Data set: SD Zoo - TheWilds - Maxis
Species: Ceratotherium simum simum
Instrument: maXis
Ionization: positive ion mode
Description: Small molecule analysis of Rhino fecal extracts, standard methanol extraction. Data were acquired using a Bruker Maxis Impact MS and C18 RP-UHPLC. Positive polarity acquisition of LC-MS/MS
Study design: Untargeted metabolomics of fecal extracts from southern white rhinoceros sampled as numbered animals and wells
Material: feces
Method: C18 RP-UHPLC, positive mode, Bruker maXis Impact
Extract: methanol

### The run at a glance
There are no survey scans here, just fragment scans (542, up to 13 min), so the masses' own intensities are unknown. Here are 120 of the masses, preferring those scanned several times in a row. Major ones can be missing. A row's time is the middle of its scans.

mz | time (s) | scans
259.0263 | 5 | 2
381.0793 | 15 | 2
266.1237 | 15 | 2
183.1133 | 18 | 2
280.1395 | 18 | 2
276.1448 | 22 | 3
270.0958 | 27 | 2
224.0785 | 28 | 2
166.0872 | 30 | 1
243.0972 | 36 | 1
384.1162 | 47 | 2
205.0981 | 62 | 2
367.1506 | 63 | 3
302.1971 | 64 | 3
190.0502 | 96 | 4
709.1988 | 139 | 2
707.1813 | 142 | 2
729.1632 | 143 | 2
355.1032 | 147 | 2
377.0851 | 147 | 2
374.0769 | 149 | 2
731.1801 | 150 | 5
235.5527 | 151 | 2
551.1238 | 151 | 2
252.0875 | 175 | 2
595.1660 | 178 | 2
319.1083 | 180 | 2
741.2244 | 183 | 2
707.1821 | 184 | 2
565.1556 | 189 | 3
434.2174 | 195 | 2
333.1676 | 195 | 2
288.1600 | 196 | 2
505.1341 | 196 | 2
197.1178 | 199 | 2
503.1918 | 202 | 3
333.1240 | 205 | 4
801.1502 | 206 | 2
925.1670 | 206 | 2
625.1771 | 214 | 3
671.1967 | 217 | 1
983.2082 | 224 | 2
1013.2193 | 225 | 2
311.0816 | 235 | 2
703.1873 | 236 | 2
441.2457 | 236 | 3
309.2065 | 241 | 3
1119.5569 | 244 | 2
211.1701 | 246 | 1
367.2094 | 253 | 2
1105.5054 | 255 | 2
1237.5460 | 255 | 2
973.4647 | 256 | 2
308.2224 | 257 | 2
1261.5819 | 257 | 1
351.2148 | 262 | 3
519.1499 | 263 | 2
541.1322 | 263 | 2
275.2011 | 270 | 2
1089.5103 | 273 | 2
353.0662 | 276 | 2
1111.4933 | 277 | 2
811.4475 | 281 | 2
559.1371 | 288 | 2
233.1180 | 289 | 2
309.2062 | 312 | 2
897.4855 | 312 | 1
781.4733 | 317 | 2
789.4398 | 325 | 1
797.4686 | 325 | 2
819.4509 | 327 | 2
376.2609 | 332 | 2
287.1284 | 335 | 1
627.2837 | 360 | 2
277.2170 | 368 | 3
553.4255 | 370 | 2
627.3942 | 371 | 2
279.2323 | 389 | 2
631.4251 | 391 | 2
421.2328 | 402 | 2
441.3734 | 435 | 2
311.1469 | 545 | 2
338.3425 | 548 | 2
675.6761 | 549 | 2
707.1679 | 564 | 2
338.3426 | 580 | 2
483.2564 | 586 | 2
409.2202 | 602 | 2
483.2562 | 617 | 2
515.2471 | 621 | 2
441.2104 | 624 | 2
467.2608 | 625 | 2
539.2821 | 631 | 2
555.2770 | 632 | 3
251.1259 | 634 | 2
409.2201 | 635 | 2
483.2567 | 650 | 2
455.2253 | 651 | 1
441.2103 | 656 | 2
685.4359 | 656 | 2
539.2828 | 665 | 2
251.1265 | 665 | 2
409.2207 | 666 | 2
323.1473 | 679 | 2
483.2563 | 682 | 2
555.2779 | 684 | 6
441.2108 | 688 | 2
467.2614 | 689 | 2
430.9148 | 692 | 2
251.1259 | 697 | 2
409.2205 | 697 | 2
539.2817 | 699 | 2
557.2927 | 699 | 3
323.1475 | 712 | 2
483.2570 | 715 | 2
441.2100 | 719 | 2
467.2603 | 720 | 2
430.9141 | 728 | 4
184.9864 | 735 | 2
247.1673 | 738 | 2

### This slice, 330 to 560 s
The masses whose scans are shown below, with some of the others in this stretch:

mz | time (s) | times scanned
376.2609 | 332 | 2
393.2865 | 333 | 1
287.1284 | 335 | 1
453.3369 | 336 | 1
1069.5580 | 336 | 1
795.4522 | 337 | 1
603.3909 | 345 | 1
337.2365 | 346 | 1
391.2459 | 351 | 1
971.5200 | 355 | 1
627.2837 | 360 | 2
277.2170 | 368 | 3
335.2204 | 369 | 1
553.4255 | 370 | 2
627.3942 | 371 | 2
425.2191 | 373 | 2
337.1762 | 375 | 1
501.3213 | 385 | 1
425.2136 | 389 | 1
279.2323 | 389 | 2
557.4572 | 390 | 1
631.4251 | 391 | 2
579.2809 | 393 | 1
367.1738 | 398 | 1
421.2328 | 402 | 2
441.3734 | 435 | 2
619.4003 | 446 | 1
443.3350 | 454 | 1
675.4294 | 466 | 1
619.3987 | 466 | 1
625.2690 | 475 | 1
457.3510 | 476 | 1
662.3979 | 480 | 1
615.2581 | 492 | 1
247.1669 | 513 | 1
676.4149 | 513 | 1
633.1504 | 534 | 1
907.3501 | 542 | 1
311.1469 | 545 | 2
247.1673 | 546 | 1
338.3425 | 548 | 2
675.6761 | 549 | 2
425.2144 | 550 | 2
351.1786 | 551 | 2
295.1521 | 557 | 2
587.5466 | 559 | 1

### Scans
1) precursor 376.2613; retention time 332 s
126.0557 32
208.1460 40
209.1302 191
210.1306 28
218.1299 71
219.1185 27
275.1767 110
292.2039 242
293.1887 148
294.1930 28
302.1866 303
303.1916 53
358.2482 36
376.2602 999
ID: Assigned ions: 302.1866 C17H24N3O2+, 293.1887 C16H25N2O3+, 292.2039 C16H26N3O2+, 209.1302 C11H17N2O2+. Likely CC(C)(C)C(=O)Nc1cc(NC(=O)C(C)(C)C)cc(NC(=O)C(C)(C)C)c1 (C21H33N3O3, [M+H]+).
Chance of each structure for C21H33N3O3 [M+H]+: CC(C)(C)C(=O)Nc1cc(NC(=O)C(C)(C)C)cc(NC(=O)C(C)(C)C)c1 (0.71); other (0.29)

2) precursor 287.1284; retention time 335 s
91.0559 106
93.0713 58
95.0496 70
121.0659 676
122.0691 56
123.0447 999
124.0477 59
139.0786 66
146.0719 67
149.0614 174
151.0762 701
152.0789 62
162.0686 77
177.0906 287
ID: Assigned ions: 151.0762 C9H11O2+, 123.0447 C7H7O2+. Ion C17H19O4+, likely [M+H]+ of C17H18O4; structure open.
Chance of each structure for C17H18O4 [M+H]+: 3-(2,4-dimethoxyphenyl)chroman-7-ol, COc1ccc(C2COc3cc(O)ccc3C2)c(OC)c1 (0.40); COc1ccc(C2Oc3ccc(O)cc3C2C)c(OC)c1 (0.05); other (0.55)

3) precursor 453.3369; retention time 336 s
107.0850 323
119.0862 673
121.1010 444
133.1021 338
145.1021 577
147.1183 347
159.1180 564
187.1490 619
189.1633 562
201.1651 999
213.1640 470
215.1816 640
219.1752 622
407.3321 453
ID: Composition C30H45O3+; not identified further. Class: Prenol lipids.

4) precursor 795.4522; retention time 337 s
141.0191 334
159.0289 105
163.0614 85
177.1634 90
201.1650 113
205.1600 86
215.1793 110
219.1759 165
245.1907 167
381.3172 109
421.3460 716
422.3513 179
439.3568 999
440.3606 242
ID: Composition C42H67O14+; not identified further. This scan alone may not settle the call.

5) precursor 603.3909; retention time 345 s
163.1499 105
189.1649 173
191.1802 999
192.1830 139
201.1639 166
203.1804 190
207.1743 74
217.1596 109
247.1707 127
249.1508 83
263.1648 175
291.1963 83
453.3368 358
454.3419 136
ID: Fragments: 453.3368 C30H45O3+, 191.1802 C14H23+. Composition C35H55O8+; not identified further.

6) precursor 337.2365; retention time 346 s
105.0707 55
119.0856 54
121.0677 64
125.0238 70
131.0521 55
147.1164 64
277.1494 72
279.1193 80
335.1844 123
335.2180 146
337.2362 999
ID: Tentative composition C18H34NaO4+. This scan alone may not settle the call.

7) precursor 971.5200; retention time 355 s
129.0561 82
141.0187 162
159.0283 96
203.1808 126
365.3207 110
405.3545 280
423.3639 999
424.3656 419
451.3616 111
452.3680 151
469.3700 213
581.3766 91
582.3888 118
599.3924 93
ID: Assigned ions: 469.3700 C31H49O3+, 423.3639 C30H47O+, 405.3545 C30H45+. Ion C49H79O19+, likely [M+H]+ of C49H78O19; structure open.

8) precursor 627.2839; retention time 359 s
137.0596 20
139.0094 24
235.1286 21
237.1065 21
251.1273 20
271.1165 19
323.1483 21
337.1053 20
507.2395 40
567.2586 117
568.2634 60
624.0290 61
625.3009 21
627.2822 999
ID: Tentative composition C35H39N4O7+. This scan alone may not settle the call.

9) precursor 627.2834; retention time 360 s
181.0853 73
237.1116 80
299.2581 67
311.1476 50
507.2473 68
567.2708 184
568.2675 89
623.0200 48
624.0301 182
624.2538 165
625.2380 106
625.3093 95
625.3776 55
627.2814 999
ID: Tentative composition C35H39N4O7+. This scan alone may not settle the call.

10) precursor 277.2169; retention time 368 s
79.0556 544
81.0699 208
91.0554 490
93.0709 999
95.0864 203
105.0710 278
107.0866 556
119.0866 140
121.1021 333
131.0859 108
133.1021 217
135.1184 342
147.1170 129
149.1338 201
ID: Composition C18H29O2+; not identified further. Class: Fatty Acyls.

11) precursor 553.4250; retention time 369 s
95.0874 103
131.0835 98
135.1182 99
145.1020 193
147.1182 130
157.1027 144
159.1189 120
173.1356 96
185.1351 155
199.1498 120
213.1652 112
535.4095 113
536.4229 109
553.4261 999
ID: Assigned product ions: 199.1498 C15H19+, 157.1027 C12H13+, 147.1182 C11H15+, 145.1020 C11H13+. Tentative composition C36H57O4+.

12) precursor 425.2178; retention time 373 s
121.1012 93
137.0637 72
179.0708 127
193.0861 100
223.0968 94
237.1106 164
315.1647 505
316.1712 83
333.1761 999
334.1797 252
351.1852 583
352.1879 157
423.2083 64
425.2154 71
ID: Fragments with one fitting formula: 121.1012 C9H13+. Formula: undetermined. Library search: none.

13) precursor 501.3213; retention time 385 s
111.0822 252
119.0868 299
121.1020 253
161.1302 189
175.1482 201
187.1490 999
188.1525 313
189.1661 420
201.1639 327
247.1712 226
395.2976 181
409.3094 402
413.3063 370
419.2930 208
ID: Fragments: 413.3063 C27H41O3+, 201.1639 C15H21+, 189.1661 C14H21+, 187.1490 C14H19+. Ion C30H45O6+, likely [M+H]+ of C30H44O6; structure open. Class: Prenol lipids.

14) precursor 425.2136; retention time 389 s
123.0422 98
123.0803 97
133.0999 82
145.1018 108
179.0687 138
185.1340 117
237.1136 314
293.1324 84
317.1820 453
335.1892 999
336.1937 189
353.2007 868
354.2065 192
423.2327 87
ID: Fragments with one fitting formula: 145.1018 C11H13+. Formula: undetermined. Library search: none.

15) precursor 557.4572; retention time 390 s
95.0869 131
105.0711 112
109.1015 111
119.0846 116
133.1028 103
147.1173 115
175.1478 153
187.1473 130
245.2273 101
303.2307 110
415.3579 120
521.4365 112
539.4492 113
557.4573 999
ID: Precursor loses H2O to 539.4492, 2 H2O to 521.4365. Fragments: 415.3579 C28H47O2+, 95.0869 C7H11+. Tentative composition C36H61O4+.

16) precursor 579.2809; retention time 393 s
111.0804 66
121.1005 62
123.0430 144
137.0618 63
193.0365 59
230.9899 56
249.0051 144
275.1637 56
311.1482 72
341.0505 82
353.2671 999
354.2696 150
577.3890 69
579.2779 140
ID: Assigned product ions: 353.2671 C19H38NaO4+, 193.0365 C6H9O7+, 123.0430 C5H8NaO2+, 111.0804 C7H11O+. Likely the lipid SQMG 16:0 (C25H48O11S, [M+Na]+).

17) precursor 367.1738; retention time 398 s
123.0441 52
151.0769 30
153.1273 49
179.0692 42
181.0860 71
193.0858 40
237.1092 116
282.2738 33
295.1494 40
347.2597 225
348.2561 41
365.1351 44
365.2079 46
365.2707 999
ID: Tentative composition C17H28NaO7+. This spectrum alone may not be enough to confirm it. Much of the strong signal is not assigned to this ion.

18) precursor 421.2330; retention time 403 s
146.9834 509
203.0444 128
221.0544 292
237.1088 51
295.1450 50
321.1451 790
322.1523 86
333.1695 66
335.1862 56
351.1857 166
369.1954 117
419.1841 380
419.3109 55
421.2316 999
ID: Formula: undetermined. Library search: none.

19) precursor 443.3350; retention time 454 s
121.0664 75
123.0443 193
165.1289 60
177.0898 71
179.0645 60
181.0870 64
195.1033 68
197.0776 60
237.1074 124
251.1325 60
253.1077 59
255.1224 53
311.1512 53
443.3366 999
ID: Fragments with one fitting formula: 165.1289 C11H17O+, 121.0664 C8H9O+. Formula: undetermined. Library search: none.

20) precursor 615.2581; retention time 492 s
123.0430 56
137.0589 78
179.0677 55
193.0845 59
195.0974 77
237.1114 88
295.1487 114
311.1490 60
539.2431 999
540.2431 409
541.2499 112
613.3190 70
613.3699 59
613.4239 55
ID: Fragment formulas: 311.1490 C14H24NaO6+, 237.1114 C11H18NaO4+, 193.0845 C9H14NaO3+, 137.0589 C6H10NaO2+, 123.0430 C5H8NaO2+. Tentative composition C34H40NaO9+.

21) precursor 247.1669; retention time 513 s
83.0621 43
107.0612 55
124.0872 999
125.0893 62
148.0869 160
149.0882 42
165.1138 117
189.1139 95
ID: Assigned product ions: 165.1138 C8H13N4+, 148.0869 C8H10N3+, 124.0872 C6H10N3+. Tentative composition C12H19N6+.

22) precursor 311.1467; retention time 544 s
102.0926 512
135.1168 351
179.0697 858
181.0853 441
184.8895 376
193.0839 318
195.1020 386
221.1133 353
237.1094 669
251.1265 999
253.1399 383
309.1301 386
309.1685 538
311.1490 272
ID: Precursor loses C2H4O2 to 251.1265. Tentative composition C14H24NaO6+. This scan alone may not settle the call.

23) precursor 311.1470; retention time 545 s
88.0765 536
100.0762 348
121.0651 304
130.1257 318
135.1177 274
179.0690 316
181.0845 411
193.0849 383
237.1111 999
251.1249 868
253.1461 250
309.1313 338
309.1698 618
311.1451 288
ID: Tentative composition C14H24NaO6+. This scan alone may not settle the call.

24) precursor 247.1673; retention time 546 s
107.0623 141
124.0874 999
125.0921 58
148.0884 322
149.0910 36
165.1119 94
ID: Assigned product ions: 148.0884 C8H10N3+, 124.0874 C6H10N3+. Tentative composition C12H19N6+.

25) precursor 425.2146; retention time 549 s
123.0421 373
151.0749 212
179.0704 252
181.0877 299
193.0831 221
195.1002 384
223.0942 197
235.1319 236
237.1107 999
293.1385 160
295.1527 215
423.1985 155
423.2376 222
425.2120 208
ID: Assigned product ions: 237.1107 C11H18NaO4+, 195.1002 C9H16NaO3+, 181.0877 C10H13O3+, 123.0421 C5H8NaO2+. Ion C20H34NaO8+, likely [M+Na]+ of C20H34O8; structure open.

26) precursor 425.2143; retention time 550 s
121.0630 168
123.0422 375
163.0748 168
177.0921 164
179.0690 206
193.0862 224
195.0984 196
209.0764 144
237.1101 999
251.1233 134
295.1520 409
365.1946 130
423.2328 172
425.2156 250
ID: Precursor loses C2H4O2 to 365.1946. Peaks explained: 295.1520 C14H24NaO5+, 237.1101 C11H18NaO4+, 193.0862 C11H13O3+, 179.0690 C8H12NaO3+, 123.0422 C5H8NaO2+, 121.0630 C6H10NaO+. Ion C20H34NaO8+, likely [M+Na]+ of C20H34O8; structure open.

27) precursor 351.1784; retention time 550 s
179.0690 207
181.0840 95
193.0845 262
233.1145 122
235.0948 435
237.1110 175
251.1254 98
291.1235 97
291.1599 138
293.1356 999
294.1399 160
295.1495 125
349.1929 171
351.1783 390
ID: Precursor loses C2H4O2 to 291.1599. Fragment formulas: 235.0948 C11H16NaO4+, 193.0845 C9H14NaO3+, 179.0690 C8H12NaO3+. Ion C17H28NaO6+, likely [M+Na]+ of C17H28O6; structure open.

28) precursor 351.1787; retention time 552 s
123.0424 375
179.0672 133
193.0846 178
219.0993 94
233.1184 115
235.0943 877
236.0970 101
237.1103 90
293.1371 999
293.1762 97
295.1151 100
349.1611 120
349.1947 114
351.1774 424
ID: Assigned ions: 293.1371 C14H22NaO5+, 235.0943 C11H16NaO4+, 193.0846 C9H14NaO3+, 123.0424 C5H8NaO2+. Ion C17H28NaO6+, likely [M+Na]+ of C17H28O6; structure open.

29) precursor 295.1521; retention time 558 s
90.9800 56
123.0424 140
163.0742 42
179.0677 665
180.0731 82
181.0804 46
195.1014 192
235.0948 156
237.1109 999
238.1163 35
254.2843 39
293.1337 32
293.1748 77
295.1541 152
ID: Peaks explained: 237.1109 C11H18NaO4+, 235.0948 C11H16NaO4+, 195.1014 C9H16NaO3+, 123.0424 C5H8NaO2+. Tentative composition C14H24NaO5+.
Chance of each structure for C14H24O5 [M+Na]+: 1,2-bis[(4S)-2,2-dimethyl-1,3-dioxolan-4-yl]but-3-en-2-ol, C=CC(O)(CC1COC(C)(C)O1)C1COC(C)(C)O1 (0.16); other (0.84)

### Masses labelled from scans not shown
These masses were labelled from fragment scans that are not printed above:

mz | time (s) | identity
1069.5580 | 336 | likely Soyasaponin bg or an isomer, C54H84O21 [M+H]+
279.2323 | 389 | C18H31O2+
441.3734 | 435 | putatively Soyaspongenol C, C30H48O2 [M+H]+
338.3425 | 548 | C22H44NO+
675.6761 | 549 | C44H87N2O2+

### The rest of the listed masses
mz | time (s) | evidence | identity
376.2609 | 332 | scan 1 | likely CC(C)(C)C(=O)Nc1cc(NC(=O)C(C)(C)C)cc(NC(=O)C(C)(C)C)c1, C21H33N3O3 [M+H]+, usually a lab contaminant
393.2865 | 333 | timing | probably [M+NH4]+ of the molecule that gives 376.2609 (C21H33N3O3), usually a lab contaminant
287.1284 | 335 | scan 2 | probably C17H18O4 [M+H]+
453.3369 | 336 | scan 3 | C30H45O3+
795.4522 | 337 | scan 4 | probably C42H67O14+
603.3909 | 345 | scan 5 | C35H55O8+
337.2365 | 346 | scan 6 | tentatively C18H34NaO4+
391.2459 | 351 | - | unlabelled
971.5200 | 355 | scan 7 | probably C49H78O19 [M+H]+
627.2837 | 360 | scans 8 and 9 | tentatively C35H39N4O7+
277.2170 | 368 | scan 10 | C18H29O2+
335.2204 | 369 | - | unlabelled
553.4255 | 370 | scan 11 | tentatively C36H57O4+
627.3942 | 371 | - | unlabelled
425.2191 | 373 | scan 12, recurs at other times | unlabelled (perhaps background, or a peak's tail)
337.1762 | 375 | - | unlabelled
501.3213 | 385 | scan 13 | probably C30H44O6 [M+H]+
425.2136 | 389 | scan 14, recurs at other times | unlabelled (perhaps background, or a peak's tail)
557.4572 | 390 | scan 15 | tentatively C36H61O4+
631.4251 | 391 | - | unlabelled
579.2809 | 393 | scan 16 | likely SQMG 16:0, C25H48O11S [M+Na]+
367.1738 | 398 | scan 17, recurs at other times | tentatively C17H28NaO7+ (the spectrum may be mixed) (perhaps background, or a peak's tail)
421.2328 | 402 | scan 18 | unlabelled
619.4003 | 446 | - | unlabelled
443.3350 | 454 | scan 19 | unlabelled
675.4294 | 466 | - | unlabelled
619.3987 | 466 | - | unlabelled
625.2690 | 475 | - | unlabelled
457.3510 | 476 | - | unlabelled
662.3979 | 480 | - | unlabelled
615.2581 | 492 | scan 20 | tentatively C34H40NaO9+
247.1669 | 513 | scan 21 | tentatively C12H19N6+
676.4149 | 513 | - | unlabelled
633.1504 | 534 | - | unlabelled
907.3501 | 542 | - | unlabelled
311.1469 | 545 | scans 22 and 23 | tentatively C14H24NaO6+
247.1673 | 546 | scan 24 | tentatively C12H19N6+
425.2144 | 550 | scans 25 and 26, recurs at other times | probably C20H34O8 [M+Na]+ (perhaps background, or a peak's tail)
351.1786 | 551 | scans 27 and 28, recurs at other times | probably C17H28O6 [M+Na]+ (perhaps background, or a peak's tail)
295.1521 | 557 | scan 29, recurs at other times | tentatively C14H24NaO5+ (perhaps background, or a peak's tail)
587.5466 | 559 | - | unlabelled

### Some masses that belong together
- At 332 s, 2 masses probably come from one molecule, likely CC(C)(C)C(=O)Nc1cc(NC(=O)C(C)(C)C)cc(NC(=O)C(C)(C)C)c1 (C21H33N3O3), usually a lab contaminant: 376.2609 [M+H]+ and 393.2865 [M+NH4]+.